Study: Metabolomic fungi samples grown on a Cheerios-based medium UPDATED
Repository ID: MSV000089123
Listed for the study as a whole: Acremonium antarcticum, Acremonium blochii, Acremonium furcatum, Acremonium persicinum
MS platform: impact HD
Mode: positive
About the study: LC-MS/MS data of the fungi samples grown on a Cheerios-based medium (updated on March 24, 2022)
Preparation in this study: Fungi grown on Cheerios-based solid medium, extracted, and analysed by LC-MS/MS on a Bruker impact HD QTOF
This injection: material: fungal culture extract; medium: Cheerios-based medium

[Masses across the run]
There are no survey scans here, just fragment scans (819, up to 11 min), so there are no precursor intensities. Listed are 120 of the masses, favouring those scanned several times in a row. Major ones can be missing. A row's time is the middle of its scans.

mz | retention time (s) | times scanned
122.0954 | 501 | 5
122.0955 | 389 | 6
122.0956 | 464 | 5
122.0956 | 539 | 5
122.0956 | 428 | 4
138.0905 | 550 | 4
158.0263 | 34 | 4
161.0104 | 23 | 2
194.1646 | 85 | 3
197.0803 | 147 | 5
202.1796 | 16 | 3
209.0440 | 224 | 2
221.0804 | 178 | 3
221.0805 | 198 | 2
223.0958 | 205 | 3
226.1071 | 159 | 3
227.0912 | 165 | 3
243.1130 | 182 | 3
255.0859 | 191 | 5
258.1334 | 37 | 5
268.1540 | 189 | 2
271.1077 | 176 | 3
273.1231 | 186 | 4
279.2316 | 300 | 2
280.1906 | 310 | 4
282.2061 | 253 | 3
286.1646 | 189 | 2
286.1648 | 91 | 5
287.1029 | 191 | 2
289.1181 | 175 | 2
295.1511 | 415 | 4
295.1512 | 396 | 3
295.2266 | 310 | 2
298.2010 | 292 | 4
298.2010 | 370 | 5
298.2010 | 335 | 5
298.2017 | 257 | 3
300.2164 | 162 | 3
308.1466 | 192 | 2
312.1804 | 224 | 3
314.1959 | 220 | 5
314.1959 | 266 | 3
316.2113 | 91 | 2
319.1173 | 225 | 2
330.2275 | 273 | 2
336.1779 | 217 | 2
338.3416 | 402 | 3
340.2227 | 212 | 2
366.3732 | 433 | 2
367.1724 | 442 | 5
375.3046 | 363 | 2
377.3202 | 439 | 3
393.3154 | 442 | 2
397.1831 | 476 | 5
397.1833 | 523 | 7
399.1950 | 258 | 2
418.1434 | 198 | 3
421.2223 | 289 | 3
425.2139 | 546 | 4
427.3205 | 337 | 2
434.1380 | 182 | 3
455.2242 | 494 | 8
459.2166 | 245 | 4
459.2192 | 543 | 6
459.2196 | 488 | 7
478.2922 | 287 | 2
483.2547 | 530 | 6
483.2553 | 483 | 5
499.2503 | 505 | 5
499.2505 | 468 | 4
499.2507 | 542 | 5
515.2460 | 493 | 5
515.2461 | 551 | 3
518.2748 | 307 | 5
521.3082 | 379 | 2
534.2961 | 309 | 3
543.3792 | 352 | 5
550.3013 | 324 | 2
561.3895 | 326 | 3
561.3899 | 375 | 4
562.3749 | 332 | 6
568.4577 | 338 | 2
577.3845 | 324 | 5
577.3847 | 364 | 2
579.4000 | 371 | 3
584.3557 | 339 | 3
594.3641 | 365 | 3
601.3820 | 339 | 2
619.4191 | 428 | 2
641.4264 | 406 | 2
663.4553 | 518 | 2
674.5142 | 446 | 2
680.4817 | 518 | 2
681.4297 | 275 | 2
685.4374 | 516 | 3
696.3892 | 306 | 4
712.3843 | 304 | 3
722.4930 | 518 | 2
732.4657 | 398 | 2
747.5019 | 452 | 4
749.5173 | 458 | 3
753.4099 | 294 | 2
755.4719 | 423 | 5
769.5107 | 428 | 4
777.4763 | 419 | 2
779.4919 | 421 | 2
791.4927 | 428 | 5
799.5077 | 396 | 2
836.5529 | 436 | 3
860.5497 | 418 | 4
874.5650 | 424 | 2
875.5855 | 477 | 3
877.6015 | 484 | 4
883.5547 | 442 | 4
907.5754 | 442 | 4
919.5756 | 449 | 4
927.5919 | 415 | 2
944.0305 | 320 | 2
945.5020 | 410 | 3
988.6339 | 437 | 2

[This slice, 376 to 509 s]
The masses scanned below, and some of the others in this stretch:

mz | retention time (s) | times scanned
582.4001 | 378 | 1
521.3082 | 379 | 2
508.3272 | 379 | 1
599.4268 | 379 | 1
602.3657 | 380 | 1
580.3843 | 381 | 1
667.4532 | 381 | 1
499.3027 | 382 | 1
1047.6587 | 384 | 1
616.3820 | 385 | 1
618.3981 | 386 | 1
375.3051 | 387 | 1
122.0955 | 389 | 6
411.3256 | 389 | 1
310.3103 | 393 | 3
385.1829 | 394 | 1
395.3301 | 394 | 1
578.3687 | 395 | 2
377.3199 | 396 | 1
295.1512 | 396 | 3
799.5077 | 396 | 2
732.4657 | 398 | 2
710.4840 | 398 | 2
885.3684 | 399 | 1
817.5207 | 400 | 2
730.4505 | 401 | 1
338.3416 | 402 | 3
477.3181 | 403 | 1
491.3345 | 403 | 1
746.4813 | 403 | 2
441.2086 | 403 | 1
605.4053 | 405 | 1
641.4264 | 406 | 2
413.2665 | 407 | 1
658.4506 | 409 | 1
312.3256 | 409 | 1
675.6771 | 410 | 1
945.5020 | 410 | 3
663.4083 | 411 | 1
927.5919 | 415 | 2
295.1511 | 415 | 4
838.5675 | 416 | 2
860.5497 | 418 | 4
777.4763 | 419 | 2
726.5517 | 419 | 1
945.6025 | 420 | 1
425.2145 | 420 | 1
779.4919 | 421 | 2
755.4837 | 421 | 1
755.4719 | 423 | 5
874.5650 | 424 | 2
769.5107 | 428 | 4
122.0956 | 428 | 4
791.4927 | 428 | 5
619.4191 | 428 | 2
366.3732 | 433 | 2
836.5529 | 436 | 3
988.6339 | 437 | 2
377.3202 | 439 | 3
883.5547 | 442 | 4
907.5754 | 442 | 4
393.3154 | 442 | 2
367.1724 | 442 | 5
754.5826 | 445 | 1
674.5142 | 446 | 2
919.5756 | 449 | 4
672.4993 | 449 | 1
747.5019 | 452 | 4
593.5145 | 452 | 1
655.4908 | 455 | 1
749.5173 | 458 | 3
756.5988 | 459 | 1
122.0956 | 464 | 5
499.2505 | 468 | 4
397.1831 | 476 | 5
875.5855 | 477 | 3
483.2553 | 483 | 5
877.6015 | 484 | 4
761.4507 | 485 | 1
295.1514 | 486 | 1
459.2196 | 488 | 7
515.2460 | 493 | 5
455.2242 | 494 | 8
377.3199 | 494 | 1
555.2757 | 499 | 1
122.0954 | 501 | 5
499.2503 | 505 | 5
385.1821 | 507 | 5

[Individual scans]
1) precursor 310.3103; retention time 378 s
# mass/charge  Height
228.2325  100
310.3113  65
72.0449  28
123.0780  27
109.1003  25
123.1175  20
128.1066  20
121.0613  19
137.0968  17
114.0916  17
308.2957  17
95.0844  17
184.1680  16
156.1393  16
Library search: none. No formula scored well. Low-mass fragments fit 128.1066 C7H14NO+, 109.1003 C8H13+, 95.0844 C7H11+.

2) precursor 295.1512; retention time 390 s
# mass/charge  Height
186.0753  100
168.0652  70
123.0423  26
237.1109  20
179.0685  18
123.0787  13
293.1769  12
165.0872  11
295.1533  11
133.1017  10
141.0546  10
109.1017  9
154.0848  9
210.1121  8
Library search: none. No formula scored well. Low-mass fragments fit 141.0546 C7H9O3+.

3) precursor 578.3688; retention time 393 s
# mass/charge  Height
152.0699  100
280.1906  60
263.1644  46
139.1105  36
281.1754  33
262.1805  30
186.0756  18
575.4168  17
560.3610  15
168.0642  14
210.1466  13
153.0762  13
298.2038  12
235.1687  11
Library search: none. No formula scored well. Low-mass fragments fit 152.0699 C8H10NO2+.

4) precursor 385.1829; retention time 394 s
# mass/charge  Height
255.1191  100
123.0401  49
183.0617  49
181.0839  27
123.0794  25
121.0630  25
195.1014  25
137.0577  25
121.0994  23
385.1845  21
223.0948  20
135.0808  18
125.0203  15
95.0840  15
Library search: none. No formula scored well.

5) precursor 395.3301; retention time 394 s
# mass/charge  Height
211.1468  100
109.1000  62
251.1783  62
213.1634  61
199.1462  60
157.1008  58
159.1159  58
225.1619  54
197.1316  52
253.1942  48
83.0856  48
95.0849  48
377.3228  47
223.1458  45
Tentative composition C28H43O+. Likely class: Steroids and steroid derivatives. This scan alone may not settle the call.
Assigned peaks:
m/z 83.0856 C6H11+
m/z 95.0849 C7H11+
m/z 109.1000 C8H13+
m/z 157.1008 C12H13+
m/z 159.1159 C12H15+
m/z 197.1316 C15H17+
m/z 199.1462 C15H19+
m/z 211.1468 C16H19+
m/z 213.1634 C16H21+
m/z 225.1619 C17H21+
m/z 251.1783 C19H23+
m/z 253.1942 C19H25+
Candidates, with the chance of each:
Cerevisterol, CC(C)C(C)C=CC(C)C1CCC2C3=CC(O)C4(O)CC(O)CCC4(C)C3CCC21C as [M+H-2H2O]+, p=25%
ergosta-5,7,22,24(28)-tetraen-3beta-ol, C=C(C=CC(C)C1CCC2C3=CC=C4CC(O)CCC4(C)C3CCC21C)C(C)C as [M+H]+, p=11%
2beta,3beta,12alpha-trihydroxyergosta-7,22-diene, CC(C)C(C)C=CC(C)C1CCC2C3=CCC4CC(O)C(O)CC4(C)C3CC(O)C21C as [M+H-2H2O]+, p=5%
other, p=59%

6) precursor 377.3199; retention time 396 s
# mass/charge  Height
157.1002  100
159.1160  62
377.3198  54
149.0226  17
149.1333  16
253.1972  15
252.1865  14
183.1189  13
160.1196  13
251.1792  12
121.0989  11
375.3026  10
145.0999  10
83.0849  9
Tentative composition C28H41+.
Assigned peaks:
m/z 83.0849 C6H11+
m/z 145.0999 C11H13+
m/z 157.1002 C12H13+
m/z 159.1160 C12H15+
m/z 251.1792 C19H23+
m/z 252.1865 C19H24+•
m/z 377.3198 C28H41+ precursor

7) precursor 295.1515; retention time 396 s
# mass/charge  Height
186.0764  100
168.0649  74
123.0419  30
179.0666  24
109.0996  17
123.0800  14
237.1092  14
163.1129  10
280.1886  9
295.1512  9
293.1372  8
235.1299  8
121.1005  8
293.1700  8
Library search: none. No formula scored well. Low-mass fragments fit 121.1005 C9H13+.

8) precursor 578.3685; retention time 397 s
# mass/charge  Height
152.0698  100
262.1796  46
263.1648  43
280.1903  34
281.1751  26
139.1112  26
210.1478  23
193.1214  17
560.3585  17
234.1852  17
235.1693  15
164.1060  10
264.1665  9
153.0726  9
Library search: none. No formula scored well. Low-mass fragments fit 152.0698 C8H10NO2+, 139.1112 C9H15O+.

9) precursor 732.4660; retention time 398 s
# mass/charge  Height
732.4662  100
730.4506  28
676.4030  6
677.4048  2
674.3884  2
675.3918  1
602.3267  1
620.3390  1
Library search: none. Candidate ion formulas, none certain: C41H66NO10+ 0.14. Neutral losses: C4H8 to 676.4030.

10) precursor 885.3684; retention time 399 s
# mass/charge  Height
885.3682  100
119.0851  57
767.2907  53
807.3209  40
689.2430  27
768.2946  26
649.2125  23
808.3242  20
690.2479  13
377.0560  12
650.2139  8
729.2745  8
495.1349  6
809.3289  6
[M+H]+ of C53H58O8P2; best candidate, uncertain: CC(C)(c1ccccc1)c1ccc(OP2(=O)OCC3(CO2)COP(=O)(Oc2ccc(C(C)(C)c4ccccc4)cc2C(C)(C)c2ccccc2)OC3)c(C(C)(C)c2ccccc2)c1.
Assigned peaks:
m/z 119.0851 C9H11+
m/z 649.2125 C42H34O5P+
m/z 689.2430 C45H38O5P+
m/z 767.2907 C51H44O5P+
m/z 807.3209 C47H53O8P2+ loss of C6H6
m/z 885.3682 C53H59O8P2+ precursor
Candidates for C53H58O8P2 [M+H]+, with the chance of each:
CC(C)(c1ccccc1)c1ccc(OP2(=O)OCC3(CO2)COP(=O)(Oc2ccc(C(C)(C)c4ccccc4)cc2C(C)(C)c2ccccc2)OC3)c(C(C)(C)c2ccccc2)c1, p=55%
other, p=45%

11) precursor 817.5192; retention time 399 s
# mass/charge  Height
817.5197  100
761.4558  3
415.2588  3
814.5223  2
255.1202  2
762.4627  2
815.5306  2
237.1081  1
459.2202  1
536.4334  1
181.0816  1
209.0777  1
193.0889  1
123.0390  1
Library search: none. No formula scored well. Neutral losses: C4H8 to 761.4558.

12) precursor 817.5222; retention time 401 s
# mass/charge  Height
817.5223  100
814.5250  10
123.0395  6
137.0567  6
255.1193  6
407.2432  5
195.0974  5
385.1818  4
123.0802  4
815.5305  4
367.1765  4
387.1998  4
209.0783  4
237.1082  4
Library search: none. No formula scored well.

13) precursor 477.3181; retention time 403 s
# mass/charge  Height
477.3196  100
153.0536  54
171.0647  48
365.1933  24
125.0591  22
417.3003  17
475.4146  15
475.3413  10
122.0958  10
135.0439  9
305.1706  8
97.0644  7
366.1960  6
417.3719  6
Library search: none. No formula scored well. Low-mass fragments fit 125.0591 C7H9O2+, 122.0958 C8H12N+, 97.0644 C6H9O+.

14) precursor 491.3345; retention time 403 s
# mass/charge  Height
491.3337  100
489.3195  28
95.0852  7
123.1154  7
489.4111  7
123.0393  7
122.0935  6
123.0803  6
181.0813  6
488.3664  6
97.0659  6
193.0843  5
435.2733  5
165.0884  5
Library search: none. No formula scored well. Low-mass fragments fit 95.0852 C7H11+.

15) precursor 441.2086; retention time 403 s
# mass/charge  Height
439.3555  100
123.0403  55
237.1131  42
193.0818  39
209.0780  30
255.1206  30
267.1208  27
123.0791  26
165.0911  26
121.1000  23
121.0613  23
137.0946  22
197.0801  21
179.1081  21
C20H34NaO9+; most likely C20H34O9 as [M+Na]+. No structure assigned. This scan alone may not settle the call.
Assigned peaks:
m/z 121.0613 C6H10NaO+
m/z 121.1000 C9H13+
m/z 137.0946 C9H13O+
m/z 165.0911 C10H13O2+
m/z 193.0818 C9H14NaO3+
m/z 197.0801 C10H13O4+
m/z 209.0780 C9H14NaO4+
m/z 255.1206 C13H19O5+
m/z 267.1208 C14H19O5+

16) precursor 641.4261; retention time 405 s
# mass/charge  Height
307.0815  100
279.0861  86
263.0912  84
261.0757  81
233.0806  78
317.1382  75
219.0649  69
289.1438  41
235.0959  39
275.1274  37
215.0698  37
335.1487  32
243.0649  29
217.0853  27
Tentative composition C35H61O10+. This ion alone may not settle the call.
Assigned peaks:
m/z 215.0698 C13H11O3+
m/z 217.0853 C13H13O3+
m/z 219.0649 C12H11O4+
m/z 233.0806 C13H13O4+
m/z 235.0959 C13H15O4+
m/z 243.0649 C14H11O4+
m/z 261.0757 C14H13O5+
m/z 263.0912 C14H15O5+
m/z 275.1274 C16H19O4+
m/z 279.0861 C14H15O6+
m/z 317.1382 C18H21O5+
m/z 335.1487 C18H23O6+

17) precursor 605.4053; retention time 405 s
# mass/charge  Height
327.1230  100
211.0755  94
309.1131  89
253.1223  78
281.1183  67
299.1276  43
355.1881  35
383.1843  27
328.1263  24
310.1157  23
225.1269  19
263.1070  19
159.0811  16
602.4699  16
Tentative composition C35H57O8+. This ion alone may not settle the call.

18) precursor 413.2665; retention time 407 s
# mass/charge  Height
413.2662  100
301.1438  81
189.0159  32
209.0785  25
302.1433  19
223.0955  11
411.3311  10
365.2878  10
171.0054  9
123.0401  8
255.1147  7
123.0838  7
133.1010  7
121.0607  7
The ion is C24H38NaO4+.

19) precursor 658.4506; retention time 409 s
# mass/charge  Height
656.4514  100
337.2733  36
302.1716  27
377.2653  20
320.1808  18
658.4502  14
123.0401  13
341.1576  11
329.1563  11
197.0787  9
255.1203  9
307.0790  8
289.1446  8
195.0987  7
Tentative composition C35H64NO10+. This ion alone may not settle the call.
Assigned peaks:
m/z 255.1203 C13H19O5+
m/z 307.0790 C15H15O7+
m/z 329.1563 C16H25O7+
m/z 337.2733 C21H37O3+
m/z 341.1576 C17H25O7+
m/z 377.2653 C23H37O4+
m/z 658.4502 C35H64NO10+ precursor

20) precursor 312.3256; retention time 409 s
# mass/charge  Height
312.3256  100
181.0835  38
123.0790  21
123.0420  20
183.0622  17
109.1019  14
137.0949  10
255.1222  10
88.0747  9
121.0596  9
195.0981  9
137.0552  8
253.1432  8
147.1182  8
Tentative composition C20H42NO+.

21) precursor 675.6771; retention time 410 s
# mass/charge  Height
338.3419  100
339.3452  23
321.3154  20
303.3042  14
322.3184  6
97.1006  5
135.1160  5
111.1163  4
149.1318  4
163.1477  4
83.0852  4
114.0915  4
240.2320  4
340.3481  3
The ion is C44H87N2O2+.

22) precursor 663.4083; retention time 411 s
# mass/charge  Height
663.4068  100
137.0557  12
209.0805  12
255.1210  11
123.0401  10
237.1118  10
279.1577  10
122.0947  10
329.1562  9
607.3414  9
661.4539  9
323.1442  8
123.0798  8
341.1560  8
C35H60NaO10+; most likely C35H60O10 as [M+Na]+. No structure assigned. This scan alone may not settle the call.
Assigned peaks:
m/z 137.0557 C6H10NaO2+
m/z 209.0805 C11H13O4+
m/z 237.1118 C13H17O4+
m/z 255.1210 C13H19O5+
m/z 279.1577 C16H23O4+
m/z 323.1442 C15H24NaO6+
m/z 341.1560 C15H26NaO7+
m/z 607.3414 C31H52NaO10+ loss of C4H8
m/z 663.4068 C35H60NaO10+ precursor

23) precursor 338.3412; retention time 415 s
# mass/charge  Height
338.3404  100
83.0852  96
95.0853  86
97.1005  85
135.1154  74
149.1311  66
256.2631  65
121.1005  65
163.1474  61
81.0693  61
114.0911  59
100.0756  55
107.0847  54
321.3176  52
C22H44NO+; most likely C22H43NO as [M+H]+. No structure assigned.
Assigned peaks:
m/z 81.0693 C6H9+
m/z 83.0852 C6H11+
m/z 95.0853 C7H11+
m/z 97.1005 C7H13+
m/z 100.0756 C5H10NO+
m/z 107.0847 C8H11+
m/z 114.0911 C6H12NO+
m/z 121.1005 C9H13+
m/z 135.1154 C10H15+
m/z 149.1311 C11H17+
m/z 163.1474 C12H19+
m/z 256.2631 C16H34NO+ loss of C6H10
m/z 338.3404 C22H44NO+ precursor

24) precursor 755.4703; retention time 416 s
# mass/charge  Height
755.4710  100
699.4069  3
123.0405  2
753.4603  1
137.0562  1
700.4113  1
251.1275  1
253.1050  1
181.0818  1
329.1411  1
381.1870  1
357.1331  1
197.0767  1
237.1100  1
Tentative composition C42H68NaO10+.
Assigned peaks:
m/z 137.0562 C6H10NaO2+
m/z 181.0818 C8H14NaO3+
m/z 197.0767 C8H14NaO4+
m/z 237.1100 C13H17O4+
m/z 251.1275 C14H19O4+
m/z 253.1050 C13H17O5+
m/z 329.1411 C12H25O10+
m/z 357.1331 C20H21O6+
m/z 699.4069 C38H60NaO10+ loss of C4H8
m/z 755.4710 C42H68NaO10+ precursor

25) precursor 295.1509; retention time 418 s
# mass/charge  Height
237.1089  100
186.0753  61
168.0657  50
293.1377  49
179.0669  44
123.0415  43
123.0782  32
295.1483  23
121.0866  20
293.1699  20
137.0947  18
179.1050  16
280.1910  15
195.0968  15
Tentative composition C14H24NaO5+. This scan alone may not settle the call.
Assigned peaks:
m/z 137.0947 C9H13O+
m/z 179.0669 C8H12NaO3+
m/z 179.1050 C11H15O2+
m/z 237.1089 C11H18NaO4+ loss of C3H6O
m/z 295.1483 C14H24NaO5+ precursor
Candidates for C14H24O5 [M+Na]+, with the chance of each:
1,2-bis[(4S)-2,2-dimethyl-1,3-dioxolan-4-yl]but-3-en-2-ol, C=CC(O)(CC1COC(C)(C)O1)C1COC(C)(C)O1, p=12%
other, p=88%

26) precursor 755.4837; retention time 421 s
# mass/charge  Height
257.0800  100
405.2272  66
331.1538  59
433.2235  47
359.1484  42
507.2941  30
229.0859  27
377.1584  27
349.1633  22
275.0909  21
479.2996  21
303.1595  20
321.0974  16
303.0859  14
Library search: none. Candidate ion formulas, none certain: C43H67N2O9+ 0.10.

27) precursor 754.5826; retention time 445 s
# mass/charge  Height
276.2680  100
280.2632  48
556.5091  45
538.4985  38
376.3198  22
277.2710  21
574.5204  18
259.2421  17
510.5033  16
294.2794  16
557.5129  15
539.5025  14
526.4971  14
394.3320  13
C43H80NO9+; most likely C43H79NO9 as [M+H]+. No structure assigned.
Assigned peaks:
m/z 276.2680 C19H34N+
m/z 280.2632 C18H34NO+
m/z 376.3198 C24H42NO2+
m/z 510.5033 C36H64N+
m/z 526.4971 C36H64NO+

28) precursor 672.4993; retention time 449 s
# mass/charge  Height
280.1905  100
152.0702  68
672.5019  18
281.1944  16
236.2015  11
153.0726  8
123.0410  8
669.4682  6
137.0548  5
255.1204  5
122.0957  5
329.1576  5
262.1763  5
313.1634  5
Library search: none. No formula scored well. Low-mass fragments fit 152.0702 C8H10NO2+, 122.0957 C8H12N+.

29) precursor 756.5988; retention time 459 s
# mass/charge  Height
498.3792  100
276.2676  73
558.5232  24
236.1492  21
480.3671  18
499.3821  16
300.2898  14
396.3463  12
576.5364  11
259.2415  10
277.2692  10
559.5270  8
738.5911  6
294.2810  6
The ion is C43H82NO9+. Likely class: Sphingolipids. This scan alone may not settle the call.
Assigned peaks:
m/z 236.1492 C10H22NO5+
m/z 259.2415 C19H31+
m/z 276.2676 C19H34N+
m/z 396.3463 C24H46NO3+
m/z 480.3671 C28H50NO5+
m/z 558.5232 C37H68NO2+

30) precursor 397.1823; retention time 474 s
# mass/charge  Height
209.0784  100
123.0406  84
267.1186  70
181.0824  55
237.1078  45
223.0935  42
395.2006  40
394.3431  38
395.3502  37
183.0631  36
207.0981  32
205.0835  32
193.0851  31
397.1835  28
C18H30NaO8+; most likely C18H30O8 as [M+Na]+. No structure assigned. This scan alone may not settle the call.
Assigned peaks:
m/z 181.0824 C8H14NaO3+
m/z 193.0851 C11H13O3+
m/z 205.0835 C10H14NaO3+
m/z 207.0981 C10H16NaO3+
m/z 223.0935 C10H16NaO4+
m/z 237.1078 C11H18NaO4+
m/z 267.1186 C12H20NaO5+
m/z 397.1835 C18H30NaO8+ precursor

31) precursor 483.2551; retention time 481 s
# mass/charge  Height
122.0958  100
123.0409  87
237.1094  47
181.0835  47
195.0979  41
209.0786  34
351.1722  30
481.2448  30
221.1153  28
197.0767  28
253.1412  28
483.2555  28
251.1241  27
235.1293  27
Tentative composition C23H40NaO9+. This scan alone may not settle the call.
Assigned peaks:
m/z 181.0835 C8H14NaO3+
m/z 195.0979 C9H16NaO3+
m/z 197.0767 C8H14NaO4+
m/z 221.1153 C13H17O3+
m/z 235.1293 C12H20NaO3+
m/z 237.1094 C11H18NaO4+
m/z 251.1241 C12H20NaO4+
m/z 253.1412 C14H21O4+
m/z 483.2555 C23H40NaO9+ precursor

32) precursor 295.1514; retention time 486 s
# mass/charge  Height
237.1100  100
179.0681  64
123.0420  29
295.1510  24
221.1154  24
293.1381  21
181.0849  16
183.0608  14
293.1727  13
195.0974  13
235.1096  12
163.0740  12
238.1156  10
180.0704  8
Tentative composition C14H24NaO5+. This scan alone may not settle the call.

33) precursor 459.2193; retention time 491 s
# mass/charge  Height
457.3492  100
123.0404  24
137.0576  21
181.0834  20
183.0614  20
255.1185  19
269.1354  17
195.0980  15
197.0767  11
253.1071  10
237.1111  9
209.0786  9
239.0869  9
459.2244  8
Probably not a sample metabolite as such: magnesium adduct ion, MgC16H38N3O8Cl+.

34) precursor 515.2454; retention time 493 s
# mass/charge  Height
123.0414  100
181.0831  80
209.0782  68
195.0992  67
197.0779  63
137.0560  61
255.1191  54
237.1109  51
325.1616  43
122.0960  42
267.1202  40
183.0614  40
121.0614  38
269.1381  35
Tentative composition C23H40NaO11+. This scan alone may not settle the call.
Assigned peaks:
m/z 121.0614 C6H10NaO+
m/z 137.0560 C6H10NaO2+
m/z 181.0831 C8H14NaO3+
m/z 183.0614 C7H12NaO4+
m/z 195.0992 C9H16NaO3+
m/z 197.0779 C8H14NaO4+
m/z 209.0782 C9H14NaO4+
m/z 237.1109 C13H17O4+
m/z 255.1191 C11H20NaO5+
m/z 269.1381 C14H21O5+

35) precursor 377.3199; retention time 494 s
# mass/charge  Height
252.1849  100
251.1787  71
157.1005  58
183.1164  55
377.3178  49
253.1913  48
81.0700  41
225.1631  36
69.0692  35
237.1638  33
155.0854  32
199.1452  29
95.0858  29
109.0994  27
Tentative composition C28H41+.
Assigned peaks:
m/z 69.0692 C5H9+
m/z 81.0700 C6H9+
m/z 95.0858 C7H11+
m/z 155.0854 C12H11+
m/z 157.1005 C12H13+
m/z 183.1164 C14H15+
m/z 225.1631 C17H21+
m/z 251.1787 C19H23+
m/z 252.1849 C19H24+•
m/z 377.3178 C28H41+ precursor
Candidates, with the chance of each:
CC(C)C(C)C=CC(C)C1CC=C2C3=C(CCC21C)C1(C)CCC(O)CC1=CC3 as [M+H-H2O]+, p=8%
CC(C)C(C)C=CC(C)C1CCC2C3=CC=C4C=CCCC4(C)C3=CCC21C as [M+H]+, p=7%
other, p=85%

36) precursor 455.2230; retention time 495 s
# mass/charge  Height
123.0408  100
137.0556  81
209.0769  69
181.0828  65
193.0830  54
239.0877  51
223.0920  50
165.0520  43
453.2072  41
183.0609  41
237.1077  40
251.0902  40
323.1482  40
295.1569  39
C21H36NaO9+; most likely C21H36O9 as [M+Na]+. No structure assigned. This scan alone may not settle the call.
Assigned peaks:
m/z 137.0556 C6H10NaO2+
m/z 165.0520 C7H10NaO3+
m/z 181.0828 C8H14NaO3+
m/z 193.0830 C9H14NaO3+
m/z 209.0769 C9H14NaO4+
m/z 223.0920 C10H16NaO4+
m/z 237.1077 C11H18NaO4+
m/z 239.0877 C10H16NaO5+

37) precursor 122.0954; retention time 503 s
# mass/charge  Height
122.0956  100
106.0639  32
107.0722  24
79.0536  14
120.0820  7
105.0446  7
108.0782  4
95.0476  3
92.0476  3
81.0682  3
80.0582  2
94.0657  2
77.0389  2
C8H12N+; most likely C8H11N as [M+H]+. No structure assigned.
Assigned peaks:
m/z 77.0389 C6H5+ loss of C2H7N
m/z 79.0536 C6H7+ loss of C2H5N
m/z 106.0639 C7H8N+ loss of CH4
m/z 107.0722 C7H9N+•
m/z 122.0956 C8H12N+ precursor
Candidates for C8H11N [M+H]+, with the chance of each:
2,4,6-Trimethylpyridine, Cc1cc(C)nc(C)c1, p=21%
3,5-Xylidine, Cc1cc(C)cc(N)c1, p=4%
2,3-Xylidine, Cc1cccc(N)c1C, p=3%
2,4-Dimethylaniline, Cc1ccc(N)c(C)c1, p=3%
other, p=69%

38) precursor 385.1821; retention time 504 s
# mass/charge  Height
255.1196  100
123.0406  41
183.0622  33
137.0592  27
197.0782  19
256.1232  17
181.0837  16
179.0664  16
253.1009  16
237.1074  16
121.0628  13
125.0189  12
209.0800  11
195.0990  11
Tentative composition C17H30NaO8+.
Assigned peaks:
m/z 121.0628 C6H10NaO+
m/z 137.0592 C8H9O2+
m/z 179.0664 C8H12NaO3+
m/z 183.0622 C7H12NaO4+
m/z 195.0990 C9H16NaO3+
m/z 197.0782 C8H14NaO4+
m/z 209.0800 C11H13O4+
m/z 237.1074 C11H18NaO4+
m/z 255.1196 C11H20NaO5+

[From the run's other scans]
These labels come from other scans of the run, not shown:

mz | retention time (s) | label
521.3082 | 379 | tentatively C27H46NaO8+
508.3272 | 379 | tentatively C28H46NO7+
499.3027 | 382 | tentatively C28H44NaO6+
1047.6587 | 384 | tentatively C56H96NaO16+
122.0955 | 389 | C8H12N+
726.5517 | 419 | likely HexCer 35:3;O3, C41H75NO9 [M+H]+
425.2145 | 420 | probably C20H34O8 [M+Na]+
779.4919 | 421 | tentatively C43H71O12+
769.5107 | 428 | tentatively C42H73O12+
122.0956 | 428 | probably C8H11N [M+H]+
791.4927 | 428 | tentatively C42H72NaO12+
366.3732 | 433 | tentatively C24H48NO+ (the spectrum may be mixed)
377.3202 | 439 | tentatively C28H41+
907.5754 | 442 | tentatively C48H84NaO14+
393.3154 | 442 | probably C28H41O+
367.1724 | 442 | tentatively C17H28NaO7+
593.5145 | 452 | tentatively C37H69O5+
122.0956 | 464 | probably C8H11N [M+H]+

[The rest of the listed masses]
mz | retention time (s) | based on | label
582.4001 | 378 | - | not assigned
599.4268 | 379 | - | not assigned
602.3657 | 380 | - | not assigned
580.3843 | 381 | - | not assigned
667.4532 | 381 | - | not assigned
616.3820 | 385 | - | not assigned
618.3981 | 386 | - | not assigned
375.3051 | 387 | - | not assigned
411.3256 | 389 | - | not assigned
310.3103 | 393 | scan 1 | not assigned
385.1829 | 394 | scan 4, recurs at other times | not assigned (perhaps background, or a peak's tail)
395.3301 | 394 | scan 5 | tentatively C28H43O+
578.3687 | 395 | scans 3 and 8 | not assigned
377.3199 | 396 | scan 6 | tentatively C28H41+
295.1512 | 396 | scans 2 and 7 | not assigned
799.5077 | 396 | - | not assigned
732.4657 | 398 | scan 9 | not assigned
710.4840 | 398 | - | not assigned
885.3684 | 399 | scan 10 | tentatively CC(C)(c1ccccc1)c1ccc(OP2(=O)OCC3(CO2)COP(=O)(Oc2ccc(C(C)(C)c4ccccc4)cc2C(C)(C)c2ccccc2)OC3)c(C(C)(C)c2ccccc2)c1, C53H58O8P2 [M+H]+, usually a lab contaminant
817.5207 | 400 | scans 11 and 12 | not assigned
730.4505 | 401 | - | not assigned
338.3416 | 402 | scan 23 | probably C22H43NO [M+H]+
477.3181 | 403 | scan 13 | not assigned
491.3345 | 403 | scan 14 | not assigned
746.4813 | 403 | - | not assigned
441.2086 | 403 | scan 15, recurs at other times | probably C20H34O9 [M+Na]+ (perhaps background, or a peak's tail)
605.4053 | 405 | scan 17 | tentatively C35H57O8+
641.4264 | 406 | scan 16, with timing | probably [M+H]+ of the molecule that gives 663.4083 (C35H60O10)
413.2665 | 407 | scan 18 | probably C24H38NaO4+
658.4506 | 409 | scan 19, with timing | probably [M+NH4]+ of the molecule that gives 663.4083 (C35H60O10)
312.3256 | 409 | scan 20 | tentatively C20H42NO+
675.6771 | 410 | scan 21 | probably C44H87N2O2+
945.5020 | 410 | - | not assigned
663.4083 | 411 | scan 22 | probably C35H60O10 [M+Na]+
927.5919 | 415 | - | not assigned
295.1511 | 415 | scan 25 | tentatively C14H24NaO5+
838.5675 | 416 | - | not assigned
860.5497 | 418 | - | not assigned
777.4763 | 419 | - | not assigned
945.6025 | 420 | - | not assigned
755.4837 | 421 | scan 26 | not assigned
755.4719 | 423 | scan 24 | tentatively C42H68NaO10+
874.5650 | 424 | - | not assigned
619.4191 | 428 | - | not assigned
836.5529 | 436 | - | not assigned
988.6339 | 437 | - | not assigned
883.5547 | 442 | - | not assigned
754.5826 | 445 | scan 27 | probably C43H79NO9 [M+H]+
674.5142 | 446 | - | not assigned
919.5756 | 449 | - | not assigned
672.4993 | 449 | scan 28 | not assigned
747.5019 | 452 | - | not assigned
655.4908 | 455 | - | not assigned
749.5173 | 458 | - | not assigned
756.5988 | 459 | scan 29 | probably C43H82NO9+
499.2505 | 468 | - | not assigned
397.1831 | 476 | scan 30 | probably C18H30O8 [M+Na]+
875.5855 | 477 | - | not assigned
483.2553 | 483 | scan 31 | tentatively C23H40NaO9+
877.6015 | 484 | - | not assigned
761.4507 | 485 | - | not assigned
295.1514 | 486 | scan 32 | tentatively C14H24NaO5+
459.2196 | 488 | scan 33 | probably a magnesium adduct ion
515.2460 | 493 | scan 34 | tentatively C23H40NaO11+
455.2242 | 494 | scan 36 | probably C21H36O9 [M+Na]+
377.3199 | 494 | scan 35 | tentatively C28H41+
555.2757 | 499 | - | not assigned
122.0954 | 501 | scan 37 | probably C8H11N [M+H]+
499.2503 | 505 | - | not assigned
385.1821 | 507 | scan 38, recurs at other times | tentatively C17H30NaO8+ (perhaps background, or a peak's tail)

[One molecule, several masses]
- At 411 s, 3 masses probably come from one molecule, C35H60O10: 663.4083 [M+Na]+, 641.4264 [M+H]+ and 658.4506 [M+NH4]+.